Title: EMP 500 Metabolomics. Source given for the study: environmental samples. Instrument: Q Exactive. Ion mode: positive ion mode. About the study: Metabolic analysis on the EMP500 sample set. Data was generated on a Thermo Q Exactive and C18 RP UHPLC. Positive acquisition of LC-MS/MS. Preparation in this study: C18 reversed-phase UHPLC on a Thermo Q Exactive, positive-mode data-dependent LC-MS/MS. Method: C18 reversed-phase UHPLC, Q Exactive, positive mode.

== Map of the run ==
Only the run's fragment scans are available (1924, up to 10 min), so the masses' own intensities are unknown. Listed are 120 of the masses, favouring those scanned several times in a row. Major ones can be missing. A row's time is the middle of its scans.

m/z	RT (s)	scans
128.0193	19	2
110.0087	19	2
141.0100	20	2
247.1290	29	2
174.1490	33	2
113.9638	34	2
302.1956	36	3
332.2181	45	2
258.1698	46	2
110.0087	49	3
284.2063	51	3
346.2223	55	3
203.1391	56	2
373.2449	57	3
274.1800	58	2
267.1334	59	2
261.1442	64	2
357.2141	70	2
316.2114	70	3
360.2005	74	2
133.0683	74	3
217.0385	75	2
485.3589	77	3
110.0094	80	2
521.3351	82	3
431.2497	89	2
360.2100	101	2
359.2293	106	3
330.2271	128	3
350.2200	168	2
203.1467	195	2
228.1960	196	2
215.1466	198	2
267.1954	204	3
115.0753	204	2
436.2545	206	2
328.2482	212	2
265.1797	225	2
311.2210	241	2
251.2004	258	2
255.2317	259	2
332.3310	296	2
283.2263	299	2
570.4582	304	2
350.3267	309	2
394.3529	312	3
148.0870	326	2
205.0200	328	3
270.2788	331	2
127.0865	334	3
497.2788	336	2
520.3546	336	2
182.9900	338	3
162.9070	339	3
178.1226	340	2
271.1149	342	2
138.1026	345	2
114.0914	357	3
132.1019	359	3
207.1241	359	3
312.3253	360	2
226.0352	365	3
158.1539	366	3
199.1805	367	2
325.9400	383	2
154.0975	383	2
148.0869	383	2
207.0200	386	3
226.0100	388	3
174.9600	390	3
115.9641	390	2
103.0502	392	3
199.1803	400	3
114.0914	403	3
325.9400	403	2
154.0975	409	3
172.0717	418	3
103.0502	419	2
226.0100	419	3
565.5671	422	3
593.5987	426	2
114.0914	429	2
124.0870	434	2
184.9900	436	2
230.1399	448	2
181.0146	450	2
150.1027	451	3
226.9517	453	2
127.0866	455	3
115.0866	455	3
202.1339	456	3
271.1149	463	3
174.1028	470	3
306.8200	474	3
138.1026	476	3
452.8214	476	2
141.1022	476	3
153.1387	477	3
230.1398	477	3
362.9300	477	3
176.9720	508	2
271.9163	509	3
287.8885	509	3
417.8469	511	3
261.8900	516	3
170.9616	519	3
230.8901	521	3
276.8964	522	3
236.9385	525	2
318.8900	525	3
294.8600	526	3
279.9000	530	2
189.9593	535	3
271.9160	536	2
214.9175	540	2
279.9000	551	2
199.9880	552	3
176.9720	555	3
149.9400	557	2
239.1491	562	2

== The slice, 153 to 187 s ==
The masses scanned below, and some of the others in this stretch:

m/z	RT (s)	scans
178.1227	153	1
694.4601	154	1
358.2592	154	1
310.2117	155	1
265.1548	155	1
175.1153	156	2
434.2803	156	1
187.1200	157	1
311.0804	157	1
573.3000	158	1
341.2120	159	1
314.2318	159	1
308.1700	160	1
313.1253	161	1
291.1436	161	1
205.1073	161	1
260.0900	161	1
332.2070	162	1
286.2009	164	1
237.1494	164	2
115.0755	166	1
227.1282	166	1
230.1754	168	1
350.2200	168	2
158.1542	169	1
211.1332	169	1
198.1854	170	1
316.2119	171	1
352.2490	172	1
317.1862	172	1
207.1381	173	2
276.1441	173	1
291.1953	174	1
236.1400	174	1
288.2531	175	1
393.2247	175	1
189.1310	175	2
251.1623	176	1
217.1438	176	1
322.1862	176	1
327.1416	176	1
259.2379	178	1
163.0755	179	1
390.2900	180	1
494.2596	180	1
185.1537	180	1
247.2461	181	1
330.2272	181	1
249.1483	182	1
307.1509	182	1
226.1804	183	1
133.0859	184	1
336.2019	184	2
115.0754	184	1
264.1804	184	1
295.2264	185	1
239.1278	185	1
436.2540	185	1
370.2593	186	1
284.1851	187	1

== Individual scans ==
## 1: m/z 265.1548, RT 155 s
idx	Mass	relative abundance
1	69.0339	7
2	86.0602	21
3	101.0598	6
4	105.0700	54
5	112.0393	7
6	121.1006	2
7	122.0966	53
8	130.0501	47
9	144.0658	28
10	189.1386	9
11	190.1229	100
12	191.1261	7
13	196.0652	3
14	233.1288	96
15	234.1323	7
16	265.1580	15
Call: [M+H]+ of C14H20N2O3; best candidate, uncertain: methyl N-[4-oxo-4-(2-phenylethylamino)butyl]carbamate, COC(=O)NCCCC(=O)NCCc1ccccc1. Confidence 0.67. Class: Carboxylic acids and derivatives.
Candidates for C14H20N2O3 [M+H]+, with the chance of each:
- methyl N-[4-oxo-4-(2-phenylethylamino)butyl]carbamate, COC(=O)NCCCC(=O)NCCc1ccccc1 (67%)
- other (33%)
Annotated peaks:
- m/z 69.0339 C4H5O+
- m/z 86.0602 C4H8NO+
- m/z 101.0598 C5H9O2+
- m/z 105.0700 C8H9+
- m/z 112.0393 C5H6NO2+
- m/z 122.0966 C8H12N+
- m/z 130.0501 C5H8NO3+
- m/z 144.0658 C6H10NO3+
- m/z 189.1386 C12H17N2+
- m/z 190.1229 C12H16NO+
- m/z 233.1288 C13H17N2O2+
- m/z 265.1580 C14H21N2O3+ (precursor)

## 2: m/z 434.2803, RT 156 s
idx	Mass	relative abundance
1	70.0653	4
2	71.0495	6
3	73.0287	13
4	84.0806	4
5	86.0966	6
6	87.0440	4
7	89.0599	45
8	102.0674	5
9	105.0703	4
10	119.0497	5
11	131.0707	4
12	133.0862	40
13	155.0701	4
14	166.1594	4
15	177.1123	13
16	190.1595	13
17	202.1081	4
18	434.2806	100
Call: Small ions: 166.1594 C11H20N+, 105.0703 C8H9+, 89.0599 C4H9O2+, 87.0440 C4H7O2+, 86.0966 C5H12N+, 84.0806 C5H10N+, 73.0287 C3H5O2+, 71.0495 C4H7O+, 70.0653 C4H8N+.

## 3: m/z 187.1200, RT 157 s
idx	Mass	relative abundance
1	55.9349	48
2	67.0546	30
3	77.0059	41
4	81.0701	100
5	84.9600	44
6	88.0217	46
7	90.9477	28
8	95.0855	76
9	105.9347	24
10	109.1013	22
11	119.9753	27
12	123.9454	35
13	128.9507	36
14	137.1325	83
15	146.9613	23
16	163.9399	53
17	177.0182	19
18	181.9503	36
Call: Small ions: 109.1013 C8H13+, 95.0855 C7H11+, 81.0701 C6H9+, 67.0546 C5H7+.

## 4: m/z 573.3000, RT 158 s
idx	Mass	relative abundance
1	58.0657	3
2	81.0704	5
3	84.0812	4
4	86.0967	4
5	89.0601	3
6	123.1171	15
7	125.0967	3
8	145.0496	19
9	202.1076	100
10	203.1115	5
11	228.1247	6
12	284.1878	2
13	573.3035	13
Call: Small ions: 123.1171 C9H15+, 81.0704 C6H9+.

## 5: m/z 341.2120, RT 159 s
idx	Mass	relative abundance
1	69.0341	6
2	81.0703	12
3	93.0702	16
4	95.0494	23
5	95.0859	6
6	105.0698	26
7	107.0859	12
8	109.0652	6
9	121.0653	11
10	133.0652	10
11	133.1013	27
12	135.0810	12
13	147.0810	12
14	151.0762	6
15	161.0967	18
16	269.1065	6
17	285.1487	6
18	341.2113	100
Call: Neutral losses: C4H8 to 285.1487. Small ions: 135.0810 C9H11O+, 133.1013 C10H13+, 121.0653 C8H9O+, 109.0652 C7H9O+, 107.0859 C8H11+, 105.0698 C8H9+, 95.0859 C7H11+, 93.0702 C7H9+, 81.0703 C6H9+, 69.0341 C4H5O+.

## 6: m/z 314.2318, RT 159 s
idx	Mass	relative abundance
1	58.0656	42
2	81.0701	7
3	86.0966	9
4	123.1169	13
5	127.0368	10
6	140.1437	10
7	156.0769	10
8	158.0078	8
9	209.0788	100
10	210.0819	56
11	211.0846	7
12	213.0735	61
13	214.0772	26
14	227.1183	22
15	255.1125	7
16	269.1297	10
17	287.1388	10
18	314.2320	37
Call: Best ion formula, uncertain: C17H32NO4+. This scan alone may not settle the call.

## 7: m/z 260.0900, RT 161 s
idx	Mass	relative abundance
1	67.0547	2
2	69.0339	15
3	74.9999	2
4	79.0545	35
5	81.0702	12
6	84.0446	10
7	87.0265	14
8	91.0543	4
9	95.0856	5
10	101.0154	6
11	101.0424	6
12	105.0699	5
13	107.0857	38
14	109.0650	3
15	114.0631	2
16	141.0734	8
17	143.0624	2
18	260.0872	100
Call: Small ions: 107.0857 C8H11+, 105.0699 C8H9+, 95.0856 C7H11+, 91.0543 C7H7+, 84.0446 C4H6NO+, 81.0702 C6H9+, 79.0545 C6H7+, 69.0339 C4H5O+, 67.0547 C5H7+. Tentative formulas, best first: C8H23NO2PS2+ 0.30.

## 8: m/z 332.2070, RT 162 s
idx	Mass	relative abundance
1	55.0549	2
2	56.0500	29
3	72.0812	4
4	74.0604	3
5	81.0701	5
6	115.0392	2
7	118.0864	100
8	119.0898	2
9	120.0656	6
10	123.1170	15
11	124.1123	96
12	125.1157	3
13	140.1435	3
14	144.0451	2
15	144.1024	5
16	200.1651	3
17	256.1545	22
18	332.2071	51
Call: C16H30NO6+; most likely C16H29NO6 as [M+H]+. No structure assigned. Confidence 0.84.
Annotated peaks:
- m/z 56.0500 C3H6N+
- m/z 81.0701 C6H9+
- m/z 118.0864 C5H12NO2+
- m/z 120.0656 C4H10NO3+
- m/z 123.1170 C9H15+
- m/z 124.1123 C8H14N+
- m/z 144.1024 C7H14NO2+
- m/z 256.1545 C13H22NO4+
- m/z 332.2071 C16H30NO6+ (precursor)

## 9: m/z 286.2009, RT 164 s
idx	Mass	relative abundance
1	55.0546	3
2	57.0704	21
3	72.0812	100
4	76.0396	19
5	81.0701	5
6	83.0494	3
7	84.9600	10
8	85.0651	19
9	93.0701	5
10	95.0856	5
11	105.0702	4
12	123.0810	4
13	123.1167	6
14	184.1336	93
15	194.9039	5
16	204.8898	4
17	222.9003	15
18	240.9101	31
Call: Best ion formula, uncertain: C15H28NO4+. This scan alone may not settle the call. Confidence 0.73.
Annotated peaks:
- m/z 57.0704 C4H9+
- m/z 72.0812 C4H10N+
- m/z 76.0396 C2H6NO2+
- m/z 81.0701 C6H9+
- m/z 85.0651 C5H9O+
- m/z 93.0701 C7H9+
- m/z 95.0856 C7H11+
- m/z 123.1167 C9H15+
- m/z 184.1336 C10H18NO2+

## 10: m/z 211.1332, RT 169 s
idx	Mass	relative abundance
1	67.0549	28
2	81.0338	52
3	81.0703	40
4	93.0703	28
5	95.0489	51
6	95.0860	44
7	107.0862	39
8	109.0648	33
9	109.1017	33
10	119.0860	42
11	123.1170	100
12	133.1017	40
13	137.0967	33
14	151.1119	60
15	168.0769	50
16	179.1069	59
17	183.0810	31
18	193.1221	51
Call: Composition C12H19O3+; not identified further. This scan alone may not settle the call. Confidence 0.98.
Annotated peaks:
- m/z 67.0549 C5H7+
- m/z 81.0338 C5H5O+
- m/z 81.0703 C6H9+
- m/z 93.0703 C7H9+
- m/z 95.0489 C6H7O+
- m/z 95.0860 C7H11+
- m/z 107.0862 C8H11+
- m/z 109.0648 C7H9O+
- m/z 109.1017 C8H13+
- m/z 119.0860 C9H11+
- m/z 123.1170 C9H15+
- m/z 133.1017 C10H13+
- m/z 137.0967 C9H13O+
- m/z 151.1119 C10H15O+
- m/z 179.1069 C11H15O2+
- m/z 193.1221 C12H17O2+

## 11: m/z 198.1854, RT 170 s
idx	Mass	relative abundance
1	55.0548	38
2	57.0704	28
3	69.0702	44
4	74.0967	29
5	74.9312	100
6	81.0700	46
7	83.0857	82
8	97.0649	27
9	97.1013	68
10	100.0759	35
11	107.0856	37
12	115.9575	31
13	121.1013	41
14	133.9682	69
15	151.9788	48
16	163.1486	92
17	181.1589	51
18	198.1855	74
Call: Composition C12H24NO+; not identified further. Confidence 0.94.
Annotated peaks:
- m/z 55.0548 C4H7+
- m/z 57.0704 C4H9+
- m/z 69.0702 C5H9+
- m/z 74.0967 C4H12N+
- m/z 81.0700 C6H9+
- m/z 83.0857 C6H11+
- m/z 97.0649 C6H9O+
- m/z 97.1013 C7H13+
- m/z 100.0759 C5H10NO+
- m/z 107.0856 C8H11+
- m/z 121.1013 C9H13+
- m/z 163.1486 C12H19+
- m/z 181.1589 C12H21O+
- m/z 198.1855 C12H24NO+ (precursor)

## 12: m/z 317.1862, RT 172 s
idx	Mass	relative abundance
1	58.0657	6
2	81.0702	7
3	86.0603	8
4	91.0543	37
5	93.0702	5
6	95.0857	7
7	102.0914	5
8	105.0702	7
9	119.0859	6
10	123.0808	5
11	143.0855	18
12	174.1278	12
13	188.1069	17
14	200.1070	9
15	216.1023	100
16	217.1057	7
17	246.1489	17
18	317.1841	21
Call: Best ion formula, uncertain: C18H25N2O3+. Confidence 0.69.
Annotated peaks:
- m/z 58.0657 C3H8N+
- m/z 81.0702 C6H9+
- m/z 86.0603 C4H8NO+
- m/z 91.0543 C7H7+
- m/z 93.0702 C7H9+
- m/z 95.0857 C7H11+
- m/z 102.0914 C5H12NO+
- m/z 105.0702 C8H9+
- m/z 119.0859 C9H11+
- m/z 123.0808 C8H11O+
- m/z 143.0855 C11H11+
- m/z 174.1278 C12H16N+
- m/z 188.1069 C12H14NO+
- m/z 200.1070 C13H14NO+
- m/z 216.1023 C13H14NO2+
- m/z 246.1489 C15H20NO2+
- m/z 317.1841 C18H25N2O3+ (precursor)

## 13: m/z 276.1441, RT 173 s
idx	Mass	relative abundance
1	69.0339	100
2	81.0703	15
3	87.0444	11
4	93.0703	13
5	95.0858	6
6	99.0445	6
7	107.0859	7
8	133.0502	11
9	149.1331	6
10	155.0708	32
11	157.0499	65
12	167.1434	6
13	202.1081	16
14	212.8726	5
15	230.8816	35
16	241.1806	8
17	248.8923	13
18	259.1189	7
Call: Best ion formula, uncertain: C12H22NO6+. Confidence 0.71.
Annotated peaks:
- m/z 69.0339 C4H5O+
- m/z 81.0703 C6H9+
- m/z 87.0444 C4H7O2+
- m/z 93.0703 C7H9+
- m/z 95.0858 C7H11+
- m/z 99.0445 C5H7O2+
- m/z 107.0859 C8H11+
- m/z 133.0502 C5H9O4+
- m/z 149.1331 C11H17+
- m/z 155.0708 C8H11O3+
- m/z 157.0499 C7H9O4+
- m/z 167.1434 C11H19O+
- m/z 202.1081 C9H16NO4+
- m/z 259.1189 C12H19O6+

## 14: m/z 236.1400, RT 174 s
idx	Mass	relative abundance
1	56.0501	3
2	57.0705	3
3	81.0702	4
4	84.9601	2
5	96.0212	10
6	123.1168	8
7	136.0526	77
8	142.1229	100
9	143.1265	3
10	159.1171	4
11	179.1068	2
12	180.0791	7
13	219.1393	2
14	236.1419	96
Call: Best ion formula, uncertain: C11H23ClNO2+. This scan alone may not settle the call. Confidence 0.66.
Candidates for C11H22ClNO2 [M+H]+, with the chance of each:
- CC1(C)CC(O)CC(C)(C)N1OCCCl (in silico) (12%)
- other (88%)
Annotated peaks:
- m/z 96.0212 C2H7ClNO+
- m/z 123.1168 C9H15+
- m/z 136.0526 C5H11ClNO+
- m/z 142.1229 C8H16NO+
- m/z 180.0791 C7H15ClNO2+
- m/z 236.1419 C11H23ClNO2+ (precursor)

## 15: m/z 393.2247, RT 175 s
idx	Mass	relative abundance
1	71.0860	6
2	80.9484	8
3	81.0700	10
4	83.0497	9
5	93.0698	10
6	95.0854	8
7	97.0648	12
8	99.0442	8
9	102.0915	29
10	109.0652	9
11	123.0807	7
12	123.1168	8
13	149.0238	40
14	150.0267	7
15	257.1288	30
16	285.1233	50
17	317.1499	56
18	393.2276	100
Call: Best ion formula, uncertain: C22H33O6+. This scan alone may not settle the call. Some main peaks are unassigned, so the spectrum may be mixed.

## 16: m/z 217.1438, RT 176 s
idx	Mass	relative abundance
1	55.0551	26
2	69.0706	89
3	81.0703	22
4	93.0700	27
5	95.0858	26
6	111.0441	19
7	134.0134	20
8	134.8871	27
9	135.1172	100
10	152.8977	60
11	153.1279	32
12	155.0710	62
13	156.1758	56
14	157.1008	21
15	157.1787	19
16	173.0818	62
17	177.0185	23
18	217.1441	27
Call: [M+H]+ of C11H20O4; best candidate, uncertain: Undecanedioic acid, O=C(O)CCCCCCCCCC(=O)O. Confidence 0.58.
Candidates for C11H20O4 [M+H]+, with the chance of each:
- Undecanedioic acid, O=C(O)CCCCCCCCCC(=O)O (58%)
- other (42%)
Annotated peaks:
- m/z 55.0551 C4H7+
- m/z 69.0706 C5H9+
- m/z 81.0703 C6H9+
- m/z 93.0700 C7H9+
- m/z 95.0858 C7H11+
- m/z 111.0441 C6H7O2+
- m/z 135.1172 C10H15+
- m/z 153.1279 C10H17O+
- m/z 155.0710 C8H11O3+
- m/z 173.0818 C8H13O4+
- m/z 217.1441 C11H21O4+ (precursor)

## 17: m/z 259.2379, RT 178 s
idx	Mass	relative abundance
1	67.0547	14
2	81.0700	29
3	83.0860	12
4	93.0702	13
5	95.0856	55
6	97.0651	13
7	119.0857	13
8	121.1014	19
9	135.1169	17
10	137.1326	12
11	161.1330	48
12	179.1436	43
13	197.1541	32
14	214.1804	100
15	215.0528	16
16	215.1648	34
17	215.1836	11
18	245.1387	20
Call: C14H31N2O2+; most likely C14H30N2O2 as [M+H]+. No structure assigned. This scan alone may not settle the call. Confidence 0.75.
Annotated peaks:
- m/z 67.0547 C5H7+
- m/z 81.0700 C6H9+
- m/z 83.0860 C6H11+
- m/z 93.0702 C7H9+
- m/z 95.0856 C7H11+
- m/z 97.0651 C6H9O+
- m/z 119.0857 C9H11+
- m/z 121.1014 C9H13+
- m/z 135.1169 C10H15+
- m/z 137.1326 C10H17+
- m/z 214.1804 C12H24NO2+

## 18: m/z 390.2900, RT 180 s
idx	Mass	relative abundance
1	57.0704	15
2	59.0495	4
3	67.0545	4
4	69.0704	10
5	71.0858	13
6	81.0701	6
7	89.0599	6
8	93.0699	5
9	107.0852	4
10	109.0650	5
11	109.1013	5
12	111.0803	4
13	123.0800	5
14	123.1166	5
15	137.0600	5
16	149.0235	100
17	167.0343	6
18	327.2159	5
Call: Small ions: 89.0599 C4H9O2+, 81.0701 C6H9+, 71.0858 C5H11+, 69.0704 C5H9+, 57.0704 C4H9+.

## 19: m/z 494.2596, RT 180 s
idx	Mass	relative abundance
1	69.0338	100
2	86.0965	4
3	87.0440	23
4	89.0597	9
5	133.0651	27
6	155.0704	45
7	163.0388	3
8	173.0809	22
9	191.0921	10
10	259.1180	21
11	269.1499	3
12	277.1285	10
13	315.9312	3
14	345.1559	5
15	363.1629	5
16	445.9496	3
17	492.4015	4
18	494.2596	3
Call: C22H40NO11+; most likely C22H36O11 as [M+NH4]+. No structure assigned. Confidence 0.83.
Candidates for C22H36O11 [M+NH4]+, with the chance of each:
- CCOC(=O)CC(C)OC(=O)CC(C)OC(=O)CC(C)OC(=O)CC(C)OC(=O)CC(C)O (in silico) (19%)
- other (81%)
Annotated peaks:
- m/z 69.0338 C4H5O+
- m/z 87.0440 C4H7O2+
- m/z 89.0597 C4H9O2+
- m/z 133.0651 C9H9O+
- m/z 155.0704 C8H11O3+
- m/z 173.0809 C8H13O4+
- m/z 191.0921 C8H15O5+
- m/z 259.1180 C12H19O6+
- m/z 277.1285 C12H21O7+
- m/z 345.1559 C16H25O8+
- m/z 494.2596 C22H40NO11+ (precursor)

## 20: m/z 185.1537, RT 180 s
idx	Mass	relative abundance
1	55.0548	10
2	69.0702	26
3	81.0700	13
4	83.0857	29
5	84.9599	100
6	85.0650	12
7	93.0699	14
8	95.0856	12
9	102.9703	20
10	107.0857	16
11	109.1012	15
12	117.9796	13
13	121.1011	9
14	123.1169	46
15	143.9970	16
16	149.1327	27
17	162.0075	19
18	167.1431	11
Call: C11H21O2+; most likely C11H20O2 as [M+H]+. No structure assigned. Confidence 0.92.
Candidates for C11H20O2 [M+H]+, with the chance of each:
- undecane-2,9-dione, CCC(=O)CCCCCCC(C)=O (10%)
- CCC(=O)C1(C)CC(O)CC1(C)C (4%)
- other (86%)
Annotated peaks:
- m/z 55.0548 C4H7+
- m/z 69.0702 C5H9+
- m/z 81.0700 C6H9+
- m/z 83.0857 C6H11+
- m/z 85.0650 C5H9O+
- m/z 93.0699 C7H9+
- m/z 95.0856 C7H11+
- m/z 107.0857 C8H11+
- m/z 109.1012 C8H13+
- m/z 121.1011 C9H13+
- m/z 123.1169 C9H15+
- m/z 149.1327 C11H17+
- m/z 167.1431 C11H19O+

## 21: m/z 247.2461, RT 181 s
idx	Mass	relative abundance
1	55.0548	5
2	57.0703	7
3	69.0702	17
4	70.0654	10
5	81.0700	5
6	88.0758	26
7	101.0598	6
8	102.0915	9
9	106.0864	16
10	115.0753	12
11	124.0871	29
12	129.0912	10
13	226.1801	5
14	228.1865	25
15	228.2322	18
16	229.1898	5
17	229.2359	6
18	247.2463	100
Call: Best ion formula, uncertain: C14H32NO2+. The selected precursor is its M+1 isotope peak. Confidence 0.73.

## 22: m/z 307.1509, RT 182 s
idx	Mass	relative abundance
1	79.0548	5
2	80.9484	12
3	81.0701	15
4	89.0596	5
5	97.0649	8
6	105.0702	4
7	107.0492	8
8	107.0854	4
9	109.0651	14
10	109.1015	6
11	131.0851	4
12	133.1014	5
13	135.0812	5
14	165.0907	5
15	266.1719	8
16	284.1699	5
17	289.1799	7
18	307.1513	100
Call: Best ion formula, uncertain: C15H24NaO5+. Confidence 0.73.
Annotated peaks:
- m/z 79.0548 C6H7+
- m/z 81.0701 C6H9+
- m/z 89.0596 C4H9O2+
- m/z 97.0649 C6H9O+
- m/z 105.0702 C8H9+
- m/z 107.0492 C7H7O+
- m/z 107.0854 C8H11+
- m/z 109.0651 C7H9O+
- m/z 109.1015 C8H13+
- m/z 131.0851 C10H11+
- m/z 133.1014 C10H13+
- m/z 135.0812 C9H11O+
- m/z 165.0907 C10H13O2+
- m/z 307.1513 C15H24NaO5+ (precursor)

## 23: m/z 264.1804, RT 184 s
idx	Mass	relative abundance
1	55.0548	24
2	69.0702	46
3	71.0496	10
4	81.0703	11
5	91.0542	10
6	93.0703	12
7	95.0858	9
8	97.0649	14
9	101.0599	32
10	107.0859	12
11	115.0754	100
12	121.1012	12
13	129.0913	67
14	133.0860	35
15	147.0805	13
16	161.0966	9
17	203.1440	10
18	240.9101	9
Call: Tentative formulas, best first: C12H26NO5+ 0.68. Assuming C12H26NO5+: assigned product ions: 161.0966 C11H13O+, 147.0805 C10H11O+, 133.0860 C6H13O3+, 129.0913 C7H13O2+, 121.1012 C9H13+, 115.0754 C6H11O2+, 107.0859 C8H11+, 101.0599 C5H9O2+, 97.0649 C6H9O+, 95.0858 C7H11+, 93.0703 C7H9+, 91.0542 C7H7+, 81.0703 C6H9+, 71.0496 C4H7O+, 69.0702 C5H9+, 55.0548 C4H7+.

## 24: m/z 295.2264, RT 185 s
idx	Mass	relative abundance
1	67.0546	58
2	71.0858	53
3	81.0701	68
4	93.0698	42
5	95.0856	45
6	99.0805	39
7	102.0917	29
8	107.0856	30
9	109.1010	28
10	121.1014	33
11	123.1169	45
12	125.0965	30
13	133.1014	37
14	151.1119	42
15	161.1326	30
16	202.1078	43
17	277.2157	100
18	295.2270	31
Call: Neutral losses: H2O to 277.2157. Small ions: 161.1326 C12H17+, 133.1014 C10H13+, 123.1169 C9H15+, 121.1014 C9H13+, 109.1010 C8H13+, 107.0856 C8H11+, 95.0856 C7H11+, 93.0698 C7H9+, 81.0701 C6H9+, 71.0858 C5H11+, 67.0546 C5H7+.

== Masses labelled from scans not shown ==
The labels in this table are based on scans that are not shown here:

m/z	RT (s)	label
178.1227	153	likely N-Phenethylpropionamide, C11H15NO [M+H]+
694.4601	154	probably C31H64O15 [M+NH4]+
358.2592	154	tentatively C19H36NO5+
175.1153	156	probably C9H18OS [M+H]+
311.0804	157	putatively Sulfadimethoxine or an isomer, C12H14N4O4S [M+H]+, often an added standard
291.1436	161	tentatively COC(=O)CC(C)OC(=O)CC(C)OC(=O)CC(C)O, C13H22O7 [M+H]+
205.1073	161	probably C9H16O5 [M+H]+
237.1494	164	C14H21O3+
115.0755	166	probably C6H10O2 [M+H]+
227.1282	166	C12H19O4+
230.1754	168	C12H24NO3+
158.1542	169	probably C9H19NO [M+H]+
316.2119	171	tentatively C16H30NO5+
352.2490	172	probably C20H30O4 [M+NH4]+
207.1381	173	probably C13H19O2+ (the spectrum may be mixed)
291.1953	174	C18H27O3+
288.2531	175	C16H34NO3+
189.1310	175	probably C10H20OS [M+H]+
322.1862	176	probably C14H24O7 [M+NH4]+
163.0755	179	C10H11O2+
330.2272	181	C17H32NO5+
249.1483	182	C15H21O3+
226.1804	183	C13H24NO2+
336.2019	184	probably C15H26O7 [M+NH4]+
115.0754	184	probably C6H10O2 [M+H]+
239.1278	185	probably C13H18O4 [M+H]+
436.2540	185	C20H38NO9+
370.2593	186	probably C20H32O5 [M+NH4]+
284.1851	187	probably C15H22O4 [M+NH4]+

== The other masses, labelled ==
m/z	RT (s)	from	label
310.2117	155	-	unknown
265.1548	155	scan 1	tentatively methyl N-[4-oxo-4-(2-phenylethylamino)butyl]carbamate, C14H20N2O3 [M+H]+
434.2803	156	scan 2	unknown
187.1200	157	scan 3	unknown
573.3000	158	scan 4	unknown
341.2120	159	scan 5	unknown
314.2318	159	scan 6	tentatively C17H32NO4+
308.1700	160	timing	probably [M+NH4]+ of the molecule that gives 291.1436 (tentatively COC(=O)CC(C)OC(=O)CC(C)OC(=O)CC(C)O)
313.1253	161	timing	probably [M+Na]+ of the molecule that gives 291.1436 (tentatively COC(=O)CC(C)OC(=O)CC(C)OC(=O)CC(C)O)
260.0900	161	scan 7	unknown
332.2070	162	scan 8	probably C16H29NO6 [M+H]+
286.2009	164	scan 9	tentatively C15H28NO4+
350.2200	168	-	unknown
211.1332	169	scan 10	probably C12H19O3+
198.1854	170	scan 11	C12H24NO+
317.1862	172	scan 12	tentatively C18H25N2O3+
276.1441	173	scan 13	tentatively C12H22NO6+
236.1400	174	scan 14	tentatively C11H23ClNO2+
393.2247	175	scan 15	tentatively C22H33O6+ (the spectrum may be mixed)
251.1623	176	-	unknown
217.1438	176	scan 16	tentatively Undecanedioic acid, C11H20O4 [M+H]+
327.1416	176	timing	probably [M+Na]+ of the molecule that gives 322.1862 (C14H24O7)
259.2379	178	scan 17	probably C14H30N2O2 [M+H]+
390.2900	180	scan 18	unknown
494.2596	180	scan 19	probably C22H36O11 [M+NH4]+
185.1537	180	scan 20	probably C11H20O2 [M+H]+
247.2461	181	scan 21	perhaps an isotope peak of C14H32NO2+
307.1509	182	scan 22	tentatively C15H24NaO5+
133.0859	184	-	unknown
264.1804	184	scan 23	unknown
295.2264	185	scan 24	unknown

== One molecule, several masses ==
- At 161 s, 3 masses probably come from one molecule, tentatively COC(=O)CC(C)OC(=O)CC(C)OC(=O)CC(C)O (C13H22O7): 291.1436 [M+H]+, 313.1253 [M+Na]+ and 308.1700 [M+NH4]+.
- At 176 s, 2 masses probably come from one molecule, C14H24O7: 322.1862 [M+NH4]+ and 327.1416 [M+Na]+.